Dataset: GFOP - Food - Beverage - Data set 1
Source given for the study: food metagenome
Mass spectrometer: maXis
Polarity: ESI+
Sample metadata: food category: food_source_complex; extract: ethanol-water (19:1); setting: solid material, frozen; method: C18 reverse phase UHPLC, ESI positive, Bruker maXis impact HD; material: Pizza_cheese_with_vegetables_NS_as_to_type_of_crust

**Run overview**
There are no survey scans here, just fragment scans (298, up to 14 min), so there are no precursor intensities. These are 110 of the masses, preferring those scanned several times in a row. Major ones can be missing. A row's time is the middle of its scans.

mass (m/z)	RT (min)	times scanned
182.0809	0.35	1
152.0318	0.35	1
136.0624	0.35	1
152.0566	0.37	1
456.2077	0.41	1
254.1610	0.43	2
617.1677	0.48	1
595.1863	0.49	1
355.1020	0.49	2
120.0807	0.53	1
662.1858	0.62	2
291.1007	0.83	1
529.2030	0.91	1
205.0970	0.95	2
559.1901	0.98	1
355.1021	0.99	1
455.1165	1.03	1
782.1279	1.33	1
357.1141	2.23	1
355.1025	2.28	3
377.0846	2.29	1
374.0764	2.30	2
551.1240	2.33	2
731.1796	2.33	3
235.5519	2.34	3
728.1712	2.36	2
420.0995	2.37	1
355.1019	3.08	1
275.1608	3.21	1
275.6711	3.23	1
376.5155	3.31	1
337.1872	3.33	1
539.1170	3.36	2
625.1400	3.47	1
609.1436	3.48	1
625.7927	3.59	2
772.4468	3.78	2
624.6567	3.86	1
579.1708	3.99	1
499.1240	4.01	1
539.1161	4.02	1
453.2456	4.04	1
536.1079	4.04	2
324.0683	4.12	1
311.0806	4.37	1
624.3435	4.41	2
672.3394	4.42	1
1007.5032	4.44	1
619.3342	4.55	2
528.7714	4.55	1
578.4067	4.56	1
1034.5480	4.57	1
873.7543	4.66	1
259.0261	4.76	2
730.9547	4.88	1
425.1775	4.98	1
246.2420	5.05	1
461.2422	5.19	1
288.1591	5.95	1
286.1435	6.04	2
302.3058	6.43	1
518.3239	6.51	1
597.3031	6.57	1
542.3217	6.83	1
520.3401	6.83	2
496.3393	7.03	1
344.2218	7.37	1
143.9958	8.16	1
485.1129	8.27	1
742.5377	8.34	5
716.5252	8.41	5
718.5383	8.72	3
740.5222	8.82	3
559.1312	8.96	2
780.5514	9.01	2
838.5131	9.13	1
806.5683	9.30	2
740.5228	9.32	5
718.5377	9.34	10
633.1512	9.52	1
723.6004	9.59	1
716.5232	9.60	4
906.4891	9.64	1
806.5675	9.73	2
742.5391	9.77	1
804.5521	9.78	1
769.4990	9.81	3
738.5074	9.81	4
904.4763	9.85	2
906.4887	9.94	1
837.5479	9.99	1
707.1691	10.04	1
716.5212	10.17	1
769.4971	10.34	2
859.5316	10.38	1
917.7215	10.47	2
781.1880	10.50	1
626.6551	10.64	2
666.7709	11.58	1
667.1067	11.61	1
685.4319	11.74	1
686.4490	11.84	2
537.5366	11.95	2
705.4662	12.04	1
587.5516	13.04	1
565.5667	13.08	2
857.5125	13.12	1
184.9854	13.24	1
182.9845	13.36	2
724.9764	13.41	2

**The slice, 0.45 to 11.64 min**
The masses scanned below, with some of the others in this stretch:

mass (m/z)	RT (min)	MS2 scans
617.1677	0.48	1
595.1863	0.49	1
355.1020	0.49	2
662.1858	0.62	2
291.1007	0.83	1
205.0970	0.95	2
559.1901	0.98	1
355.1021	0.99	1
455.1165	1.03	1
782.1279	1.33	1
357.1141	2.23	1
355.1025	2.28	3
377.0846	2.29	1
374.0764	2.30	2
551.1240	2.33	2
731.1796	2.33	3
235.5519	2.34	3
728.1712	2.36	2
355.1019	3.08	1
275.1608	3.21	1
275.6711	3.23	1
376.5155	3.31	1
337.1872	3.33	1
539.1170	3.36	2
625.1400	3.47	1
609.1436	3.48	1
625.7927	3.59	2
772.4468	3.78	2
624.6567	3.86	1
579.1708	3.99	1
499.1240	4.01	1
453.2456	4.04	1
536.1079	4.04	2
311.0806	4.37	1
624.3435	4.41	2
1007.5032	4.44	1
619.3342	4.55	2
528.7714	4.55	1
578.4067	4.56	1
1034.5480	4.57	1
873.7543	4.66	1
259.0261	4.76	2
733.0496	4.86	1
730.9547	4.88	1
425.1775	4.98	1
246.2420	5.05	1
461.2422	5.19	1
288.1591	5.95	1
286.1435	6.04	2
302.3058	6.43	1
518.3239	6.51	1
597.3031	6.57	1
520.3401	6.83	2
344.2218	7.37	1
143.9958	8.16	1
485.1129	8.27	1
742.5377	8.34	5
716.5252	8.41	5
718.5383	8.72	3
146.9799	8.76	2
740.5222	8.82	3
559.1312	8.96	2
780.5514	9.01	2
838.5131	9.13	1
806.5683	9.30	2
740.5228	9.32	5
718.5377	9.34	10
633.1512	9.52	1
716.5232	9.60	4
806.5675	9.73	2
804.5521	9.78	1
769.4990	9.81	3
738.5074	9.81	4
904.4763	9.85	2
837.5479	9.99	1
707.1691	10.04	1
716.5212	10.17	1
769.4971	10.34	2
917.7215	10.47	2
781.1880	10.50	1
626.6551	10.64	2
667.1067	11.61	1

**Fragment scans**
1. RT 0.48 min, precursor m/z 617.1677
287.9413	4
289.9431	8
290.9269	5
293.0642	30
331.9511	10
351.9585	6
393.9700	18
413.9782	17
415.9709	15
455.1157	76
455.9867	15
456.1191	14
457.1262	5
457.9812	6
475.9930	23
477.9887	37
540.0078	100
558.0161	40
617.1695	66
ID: Neutral losses: C6H10O5 to 455.1157, C12H20O10 to 293.0642.

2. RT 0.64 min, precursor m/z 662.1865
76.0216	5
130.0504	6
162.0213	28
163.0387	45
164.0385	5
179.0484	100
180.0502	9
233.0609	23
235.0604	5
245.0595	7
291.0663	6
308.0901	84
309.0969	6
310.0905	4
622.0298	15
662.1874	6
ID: Likely formula C26H35N3O15S ([M+H]+, ion C26H36N3O15S+). (p = 0.89). Likely class: Carboxylic acids and derivatives.
Fragment ions:
  76.0216 = C2H6NS+
  130.0504 = C5H8NO3+
  162.0213 = C5H8NO3S+
  163.0387 = C9H7O3+
  164.0385 = C5H10NO3S+
  233.0609 = C4H13N2O9+
  235.0604 = C12H11O5+
  308.0901 = C10H18N3O6S+
  309.0969 = C15H17O7+
  662.1874 = C26H36N3O15S+ precursor

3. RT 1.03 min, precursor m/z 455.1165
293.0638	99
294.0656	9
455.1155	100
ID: Likely formula C18H24O12 ([M+Na]+, ion C18H24NaO12+). (p = 0.88).
Structure candidates for C18H24O12 [M+Na]+, most likely first:
  Griselinoside, COC(=O)C1=COC(OC2OC(CO)C(O)C(O)C2O)C2C(C(=O)OC)CC(=O)C12: 0.31
  Asperulosidic acid, CC(=O)OCC1=CC(O)C2C(C(=O)O)=COC(OC3OC(CO)C(O)C(O)C3O)C12: 0.06
  something else: 0.63
Fragment ions:
  293.0638 = C12H14NaO7+
  455.1155 = C18H24NaO12+ precursor

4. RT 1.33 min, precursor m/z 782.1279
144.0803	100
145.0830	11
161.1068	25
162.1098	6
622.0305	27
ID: No annotation.

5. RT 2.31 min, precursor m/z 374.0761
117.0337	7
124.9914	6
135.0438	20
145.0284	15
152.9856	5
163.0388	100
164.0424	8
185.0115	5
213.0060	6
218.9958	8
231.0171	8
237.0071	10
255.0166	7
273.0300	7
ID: No annotation.

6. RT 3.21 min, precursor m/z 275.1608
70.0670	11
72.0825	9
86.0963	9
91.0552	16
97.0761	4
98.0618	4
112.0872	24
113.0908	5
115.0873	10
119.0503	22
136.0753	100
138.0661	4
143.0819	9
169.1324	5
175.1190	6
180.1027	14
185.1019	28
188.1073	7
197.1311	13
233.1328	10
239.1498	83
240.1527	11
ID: Tentative composition C12H23N2O5+. This scan alone may not settle the call.

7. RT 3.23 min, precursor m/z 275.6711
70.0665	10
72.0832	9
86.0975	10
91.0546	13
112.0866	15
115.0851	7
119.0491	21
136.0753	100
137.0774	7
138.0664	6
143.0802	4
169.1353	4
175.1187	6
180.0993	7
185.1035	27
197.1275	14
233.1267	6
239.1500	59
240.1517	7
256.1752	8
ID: Unknown.

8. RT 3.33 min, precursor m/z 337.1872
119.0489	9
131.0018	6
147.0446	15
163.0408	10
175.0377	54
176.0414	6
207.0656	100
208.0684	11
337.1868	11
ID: [M+H]+ of C16H24N4O4; best candidate, uncertain: Sinapoylagmatine, COc1cc(C=CC(=O)NCCCCN=C(N)N)cc(OC)c1O. (p = 0.65).
Structure candidates for C16H24N4O4 [M+H]+, most likely first:
  Sinapoylagmatine, COc1cc(C=CC(=O)NCCCCN=C(N)N)cc(OC)c1O: 0.65
  something else: 0.35
Fragment ions:
  119.0489 = C8H7O+
  147.0446 = C9H7O2+
  175.0377 = C8H5N3O2+•
  207.0656 = C11H11O4+
  337.1868 = C16H25N4O4+ precursor

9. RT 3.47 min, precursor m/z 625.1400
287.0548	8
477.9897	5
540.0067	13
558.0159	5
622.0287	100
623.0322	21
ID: Tentative composition C27H29O17+. This scan alone may not settle the call. Some main peaks are unassigned, so the spectrum may be mixed.

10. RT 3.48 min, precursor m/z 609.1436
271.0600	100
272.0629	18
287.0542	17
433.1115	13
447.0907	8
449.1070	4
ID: Likely formula C27H28O16 ([M+H]+, ion C27H29O16+). (p = 0.84).
Fragment ions:
  271.0600 = C15H11O5+
  287.0542 = C15H11O6+
  433.1115 = C21H21O10+
  447.0907 = C21H19O11+
  449.1070 = C21H21O11+

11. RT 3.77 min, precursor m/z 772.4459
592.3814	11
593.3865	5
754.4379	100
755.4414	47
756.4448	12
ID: Likely formula C39H65NO14 ([M+H]+, ion C39H66NO14+). (p = 0.79).
Fragment ions:
  754.4379 = C39H64NO13+ loss of H2O

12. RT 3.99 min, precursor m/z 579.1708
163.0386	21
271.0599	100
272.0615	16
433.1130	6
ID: Tentatively Isorhoifolin, CC1OC(OCC2OC(Oc3cc(O)c4c(=O)cc(-c5ccc(O)cc5)oc4c3)C(O)C(O)C2O)C(O)C(O)C1O or a related isomer (C27H30O14, [M+H]+). (p = 0.65).
Fragment ions:
  163.0386 = C9H7O3+
  271.0599 = C15H11O5+
  433.1130 = C21H21O10+

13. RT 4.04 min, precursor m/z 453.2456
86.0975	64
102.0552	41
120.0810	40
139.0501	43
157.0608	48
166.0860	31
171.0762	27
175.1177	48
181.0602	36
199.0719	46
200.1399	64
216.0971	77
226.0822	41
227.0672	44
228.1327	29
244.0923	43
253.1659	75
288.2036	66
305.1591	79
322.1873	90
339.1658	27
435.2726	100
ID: No annotation.

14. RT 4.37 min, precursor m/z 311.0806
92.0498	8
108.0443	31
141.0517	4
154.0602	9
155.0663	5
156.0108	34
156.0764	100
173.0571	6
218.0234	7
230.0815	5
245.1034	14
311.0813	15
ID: [M+H]+ of C12H14N4O4S, probably Sulfadimethoxine, COc1cc(NS(=O)(=O)c2ccc(N)cc2)nc(OC)n1. (p = 0.79). Likely class: Benzene and substituted derivatives.
Structure candidates for C12H14N4O4S [M+H]+, most likely first:
  Sulfadimethoxine, COc1cc(NS(=O)(=O)c2ccc(N)cc2)nc(OC)n1: 0.79
  sulphamoprine, COc1cc(OC)nc(NS(=O)(=O)c2ccc(N)cc2)n1: 0.09
  Sulfadoxine, COc1ncnc(NS(=O)(=O)c2ccc(N)cc2)c1OC: 0.05
  something else: 0.07
Fragment ions:
  92.0498 = C6H6N+
  108.0443 = C6H6NO+
  154.0602 = C6H8N3O2+
  156.0108 = C6H6NO2S+
  156.0764 = C6H10N3O2+
  218.0234 = C6H8N3O4S+ loss of C6H7N
  245.1034 = C12H13N4O2+ loss of H2O2S
  311.0813 = C12H15N4O4S+ precursor

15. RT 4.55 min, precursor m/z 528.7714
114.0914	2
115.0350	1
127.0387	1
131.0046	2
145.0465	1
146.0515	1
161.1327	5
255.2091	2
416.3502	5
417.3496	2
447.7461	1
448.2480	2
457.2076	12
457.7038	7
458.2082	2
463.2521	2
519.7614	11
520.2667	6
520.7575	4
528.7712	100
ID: Unassigned.

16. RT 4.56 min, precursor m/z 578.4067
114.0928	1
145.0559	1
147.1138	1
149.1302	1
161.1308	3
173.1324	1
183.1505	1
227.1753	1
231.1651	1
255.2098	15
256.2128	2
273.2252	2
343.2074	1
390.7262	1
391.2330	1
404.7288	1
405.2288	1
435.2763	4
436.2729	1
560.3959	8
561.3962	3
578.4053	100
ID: Tentatively CC1CCC2(NC1)OC1CC3C4CCC5CC(OC6OC(CO)C(O)C(O)C6O)CCC5(C)C4CCC3(C)C1C2C or a related isomer (C33H55NO7, [M+H]+). (p = 0.56). Likely class: Steroids and steroid derivatives. This scan alone may not settle the call.
Fragment ions:
  173.1324 = C13H17+
  255.2098 = C19H27+
  405.2288 = C23H33O6+
  560.3959 = C33H54NO6+ loss of H2O
  578.4053 = C33H56NO7+ precursor

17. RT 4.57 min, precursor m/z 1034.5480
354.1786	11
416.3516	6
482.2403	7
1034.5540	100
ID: Composition C50H84NO21+; not identified further. (p = 0.95). Likely class: Steroids and steroid derivatives. This scan alone may not settle the call.
Fragment ions:
  416.3516 = C27H46NO2+
  482.2403 = C24H36NO9+
  1034.5540 = C50H84NO21+ precursor

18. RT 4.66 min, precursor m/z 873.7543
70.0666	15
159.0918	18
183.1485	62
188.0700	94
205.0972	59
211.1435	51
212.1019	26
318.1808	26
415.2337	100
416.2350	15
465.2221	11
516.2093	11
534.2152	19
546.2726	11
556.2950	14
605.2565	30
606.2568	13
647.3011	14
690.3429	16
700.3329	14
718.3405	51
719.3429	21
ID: No confident match or formula.

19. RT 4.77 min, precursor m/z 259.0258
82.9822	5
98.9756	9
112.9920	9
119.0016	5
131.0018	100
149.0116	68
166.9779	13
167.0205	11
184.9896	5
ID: Likely metal adduct ion. (p = 0.82)

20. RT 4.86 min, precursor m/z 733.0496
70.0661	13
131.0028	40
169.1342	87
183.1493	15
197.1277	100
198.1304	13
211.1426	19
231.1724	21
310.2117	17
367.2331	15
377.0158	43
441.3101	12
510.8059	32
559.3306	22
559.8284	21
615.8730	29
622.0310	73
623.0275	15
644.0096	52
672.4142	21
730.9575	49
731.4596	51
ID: No confident match or formula.

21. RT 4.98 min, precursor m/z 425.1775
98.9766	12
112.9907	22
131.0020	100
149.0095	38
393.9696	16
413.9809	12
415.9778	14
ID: Composition C19H30NaO9+; not identified further. This scan alone may not settle the call. Some main peaks are unassigned, so the spectrum may be mixed.

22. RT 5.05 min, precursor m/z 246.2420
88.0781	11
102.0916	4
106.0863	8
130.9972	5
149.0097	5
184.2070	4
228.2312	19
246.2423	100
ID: Composition C14H32NO2+; not identified further. This scan alone may not settle the call. (p = 0.98).
Structure candidates for C14H28O2 [M+NH4]+, most likely first:
  Myristic acid, CCCCCCCCCCCCCC(=O)O: 0.29
  something else: 0.71
Fragment ions:
  102.0916 = C5H12NO+
  106.0863 = C4H12NO2+
  228.2312 = C14H30NO+ loss of H2O
  246.2423 = C14H32NO2+ precursor

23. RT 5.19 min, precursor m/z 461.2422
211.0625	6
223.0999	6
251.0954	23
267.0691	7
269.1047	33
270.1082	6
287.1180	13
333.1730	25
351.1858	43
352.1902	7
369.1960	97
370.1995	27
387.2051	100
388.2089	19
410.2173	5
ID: Candidate ion formulas, none certain: C20H37N4O6S+, score 0.09.

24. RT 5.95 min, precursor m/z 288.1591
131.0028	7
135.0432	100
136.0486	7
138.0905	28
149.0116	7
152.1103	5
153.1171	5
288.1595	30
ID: Likely formula C17H21NO3 ([M+H]+, ion C17H22NO3+). This scan alone may not settle the call. (p = 0.71).
Fragment ions:
  135.0432 = C8H7O2+
  138.0905 = C8H12NO+
  288.1595 = C17H22NO3+ precursor

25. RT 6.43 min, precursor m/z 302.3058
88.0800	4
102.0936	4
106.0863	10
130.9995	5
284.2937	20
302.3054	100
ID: Composition C18H40NO2+; not identified further. (p = 1.00).
Fragment ions:
  106.0863 = C4H12NO2+
  284.2937 = C18H38NO+ loss of H2O
  302.3054 = C18H40NO2+ precursor

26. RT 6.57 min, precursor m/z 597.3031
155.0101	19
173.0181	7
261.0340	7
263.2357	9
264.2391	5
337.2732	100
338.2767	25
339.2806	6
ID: A weak lead: LPI 18:2, C27H49O12P, [M+H]+. (p = 0.66).
Fragment ions:
  155.0101 = C3H8O5P+
  263.2357 = C18H31O+
  337.2732 = C21H37O3+

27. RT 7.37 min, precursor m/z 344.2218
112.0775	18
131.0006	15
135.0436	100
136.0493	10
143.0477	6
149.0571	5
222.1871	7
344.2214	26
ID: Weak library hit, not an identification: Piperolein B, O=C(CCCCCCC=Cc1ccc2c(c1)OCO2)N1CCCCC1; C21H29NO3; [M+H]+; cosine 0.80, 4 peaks.

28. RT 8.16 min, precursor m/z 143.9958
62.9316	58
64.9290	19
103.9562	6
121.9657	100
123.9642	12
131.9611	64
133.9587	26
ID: Likely inorganic or metal-containing ion. (p = 0.80)

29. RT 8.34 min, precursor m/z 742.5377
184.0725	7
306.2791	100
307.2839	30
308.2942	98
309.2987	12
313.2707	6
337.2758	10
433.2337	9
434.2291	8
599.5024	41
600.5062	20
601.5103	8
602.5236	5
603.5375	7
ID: Tentative composition C41H77NO8P+. (p = 0.68).
Fragment ions:
  184.0725 = C5H15NO4P+
  306.2791 = C20H36NO+
  308.2942 = C20H38NO+
  337.2758 = C24H35N+•
  433.2337 = C21H38O7P+
  434.2291 = C20H37NO7P+
  599.5024 = C39H67O4+

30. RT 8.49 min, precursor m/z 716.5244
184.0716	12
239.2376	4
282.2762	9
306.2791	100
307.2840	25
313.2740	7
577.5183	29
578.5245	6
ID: Likely formula C39H74NO8P ([M+H]+, ion C39H75NO8P+). (p = 0.96). Likely class: Glycerophospholipids.
Fragment ions:
  239.2376 = C16H31O+
  306.2791 = C20H36NO+
  313.2740 = C19H37O3+
  577.5183 = C37H69O4+

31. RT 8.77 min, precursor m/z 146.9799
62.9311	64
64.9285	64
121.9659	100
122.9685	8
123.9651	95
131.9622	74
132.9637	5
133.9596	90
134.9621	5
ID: Likely inorganic or metal-containing ion. (p = 0.80)

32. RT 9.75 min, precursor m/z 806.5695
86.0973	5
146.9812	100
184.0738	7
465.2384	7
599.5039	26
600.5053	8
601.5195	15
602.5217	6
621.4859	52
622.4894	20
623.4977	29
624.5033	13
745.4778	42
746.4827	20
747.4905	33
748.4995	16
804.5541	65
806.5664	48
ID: Composition C46H81NO8P+; not identified further. This scan alone may not settle the call.

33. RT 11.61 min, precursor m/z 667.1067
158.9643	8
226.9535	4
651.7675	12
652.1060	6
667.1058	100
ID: Likely inorganic or metal-containing ion. (p = 0.80)

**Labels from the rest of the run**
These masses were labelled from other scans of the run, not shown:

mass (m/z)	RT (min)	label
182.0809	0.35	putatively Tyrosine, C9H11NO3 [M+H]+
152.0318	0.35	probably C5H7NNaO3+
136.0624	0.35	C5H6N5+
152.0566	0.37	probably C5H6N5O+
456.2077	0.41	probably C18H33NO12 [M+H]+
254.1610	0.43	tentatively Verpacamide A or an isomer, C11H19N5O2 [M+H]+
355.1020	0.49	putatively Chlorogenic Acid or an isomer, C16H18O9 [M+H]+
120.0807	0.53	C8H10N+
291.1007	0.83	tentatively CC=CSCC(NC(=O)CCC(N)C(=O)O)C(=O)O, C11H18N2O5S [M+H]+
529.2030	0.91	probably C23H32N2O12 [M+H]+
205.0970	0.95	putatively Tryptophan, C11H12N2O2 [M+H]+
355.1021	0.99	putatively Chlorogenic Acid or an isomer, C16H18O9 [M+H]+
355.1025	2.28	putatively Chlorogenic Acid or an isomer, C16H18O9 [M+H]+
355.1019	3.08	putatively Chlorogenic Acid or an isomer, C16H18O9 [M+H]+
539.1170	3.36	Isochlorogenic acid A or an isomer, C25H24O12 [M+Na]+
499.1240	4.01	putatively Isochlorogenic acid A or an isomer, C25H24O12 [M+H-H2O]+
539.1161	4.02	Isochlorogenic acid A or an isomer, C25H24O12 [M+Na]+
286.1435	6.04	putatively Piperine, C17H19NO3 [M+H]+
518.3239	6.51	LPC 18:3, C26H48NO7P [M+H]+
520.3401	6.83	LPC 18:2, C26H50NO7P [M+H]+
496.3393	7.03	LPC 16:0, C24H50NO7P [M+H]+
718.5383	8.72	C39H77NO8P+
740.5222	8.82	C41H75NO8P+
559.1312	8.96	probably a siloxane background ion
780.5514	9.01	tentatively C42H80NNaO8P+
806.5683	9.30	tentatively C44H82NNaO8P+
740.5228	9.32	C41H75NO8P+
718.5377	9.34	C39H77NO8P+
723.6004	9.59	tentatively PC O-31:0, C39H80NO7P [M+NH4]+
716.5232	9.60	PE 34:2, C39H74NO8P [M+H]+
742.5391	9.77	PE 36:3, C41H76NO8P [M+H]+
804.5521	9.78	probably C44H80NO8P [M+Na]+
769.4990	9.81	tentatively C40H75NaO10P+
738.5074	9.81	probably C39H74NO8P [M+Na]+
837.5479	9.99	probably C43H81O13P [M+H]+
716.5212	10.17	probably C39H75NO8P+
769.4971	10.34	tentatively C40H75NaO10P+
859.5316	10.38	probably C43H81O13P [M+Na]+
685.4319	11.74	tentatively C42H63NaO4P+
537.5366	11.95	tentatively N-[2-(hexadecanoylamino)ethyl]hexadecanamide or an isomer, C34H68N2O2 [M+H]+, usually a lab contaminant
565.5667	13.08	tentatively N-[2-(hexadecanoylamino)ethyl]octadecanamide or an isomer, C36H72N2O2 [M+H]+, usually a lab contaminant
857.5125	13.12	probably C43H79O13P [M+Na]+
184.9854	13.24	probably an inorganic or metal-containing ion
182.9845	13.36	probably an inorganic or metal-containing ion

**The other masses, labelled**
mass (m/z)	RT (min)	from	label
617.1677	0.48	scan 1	unassigned
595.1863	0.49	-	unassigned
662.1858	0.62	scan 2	probably C26H35N3O15S [M+H]+
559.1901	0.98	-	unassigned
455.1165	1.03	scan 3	probably C18H24O12 [M+Na]+
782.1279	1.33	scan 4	unassigned
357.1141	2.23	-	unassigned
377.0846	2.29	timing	probably [M+Na]+ of the molecule that gives 355.1025 (putatively Chlorogenic Acid or an isomer)
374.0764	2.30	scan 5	unassigned
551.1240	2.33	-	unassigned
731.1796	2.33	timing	probably [2M+Na]+ of the molecule that gives 355.1025 (putatively Chlorogenic Acid or an isomer)
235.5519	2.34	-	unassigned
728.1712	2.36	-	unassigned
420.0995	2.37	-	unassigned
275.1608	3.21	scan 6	tentatively C12H23N2O5+
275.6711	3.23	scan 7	unassigned
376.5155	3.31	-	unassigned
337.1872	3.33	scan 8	tentatively Sinapoylagmatine, C16H24N4O4 [M+H]+
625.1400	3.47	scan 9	tentatively C27H29O17+ (the spectrum may be mixed)
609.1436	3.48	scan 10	probably C27H28O16 [M+H]+
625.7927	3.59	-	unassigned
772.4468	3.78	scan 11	probably C39H65NO14 [M+H]+
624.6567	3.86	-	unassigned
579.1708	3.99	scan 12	tentatively Isorhoifolin or an isomer, C27H30O14 [M+H]+
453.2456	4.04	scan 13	unassigned
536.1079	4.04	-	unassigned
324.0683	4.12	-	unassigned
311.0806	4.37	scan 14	likely Sulfadimethoxine, C12H14N4O4S [M+H]+, often an added standard
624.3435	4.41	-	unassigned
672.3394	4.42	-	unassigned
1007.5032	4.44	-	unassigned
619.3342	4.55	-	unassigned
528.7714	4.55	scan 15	unassigned
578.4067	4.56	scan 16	tentatively CC1CCC2(NC1)OC1CC3C4CCC5CC(OC6OC(CO)C(O)C(O)C6O)CCC5(C)C4CCC3(C)C1C2C or an isomer, C33H55NO7 [M+H]+
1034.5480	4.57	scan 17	probably C50H84NO21+
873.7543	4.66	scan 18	unassigned
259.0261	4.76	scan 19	probably a metal adduct ion
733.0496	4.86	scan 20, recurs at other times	unassigned (perhaps background, or a peak's tail)
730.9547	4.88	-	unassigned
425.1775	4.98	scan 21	probably C19H30NaO9+ (the spectrum may be mixed)
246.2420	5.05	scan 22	probably C14H32NO2+
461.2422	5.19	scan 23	unassigned
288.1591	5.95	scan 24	probably C17H21NO3 [M+H]+
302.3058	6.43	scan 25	C18H40NO2+
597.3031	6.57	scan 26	tentatively LPI 18:2, C27H49O12P [M+H]+
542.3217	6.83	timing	probably [M+Na]+ of the molecule that gives 520.3401 (LPC 18:2)
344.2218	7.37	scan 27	unassigned
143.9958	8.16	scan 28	probably an inorganic or metal-containing ion
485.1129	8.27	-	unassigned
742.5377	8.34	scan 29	tentatively C41H77NO8P+
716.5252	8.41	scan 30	probably C39H74NO8P [M+H]+
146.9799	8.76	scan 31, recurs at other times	probably an inorganic or metal-containing ion (perhaps background, or a peak's tail)
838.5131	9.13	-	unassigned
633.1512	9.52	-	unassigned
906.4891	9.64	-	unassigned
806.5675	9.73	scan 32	probably C46H81NO8P+
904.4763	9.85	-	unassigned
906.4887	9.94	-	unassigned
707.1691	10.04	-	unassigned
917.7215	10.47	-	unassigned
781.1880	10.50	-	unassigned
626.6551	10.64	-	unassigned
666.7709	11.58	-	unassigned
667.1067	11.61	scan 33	probably an inorganic or metal-containing ion
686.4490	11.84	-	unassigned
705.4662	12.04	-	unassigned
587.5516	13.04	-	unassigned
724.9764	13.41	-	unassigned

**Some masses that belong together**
- At 2.28 min, 3 masses probably come from one molecule, putatively Chlorogenic Acid or an isomer (C16H18O9): 355.1025 [M+H]+, 377.0846 [M+Na]+ and 731.1796 [2M+Na]+.
- At 6.83 min, 2 masses probably come from one molecule, LPC 18:2 (C26H50NO7P): 520.3401 [M+H]+ and 542.3217 [M+Na]+.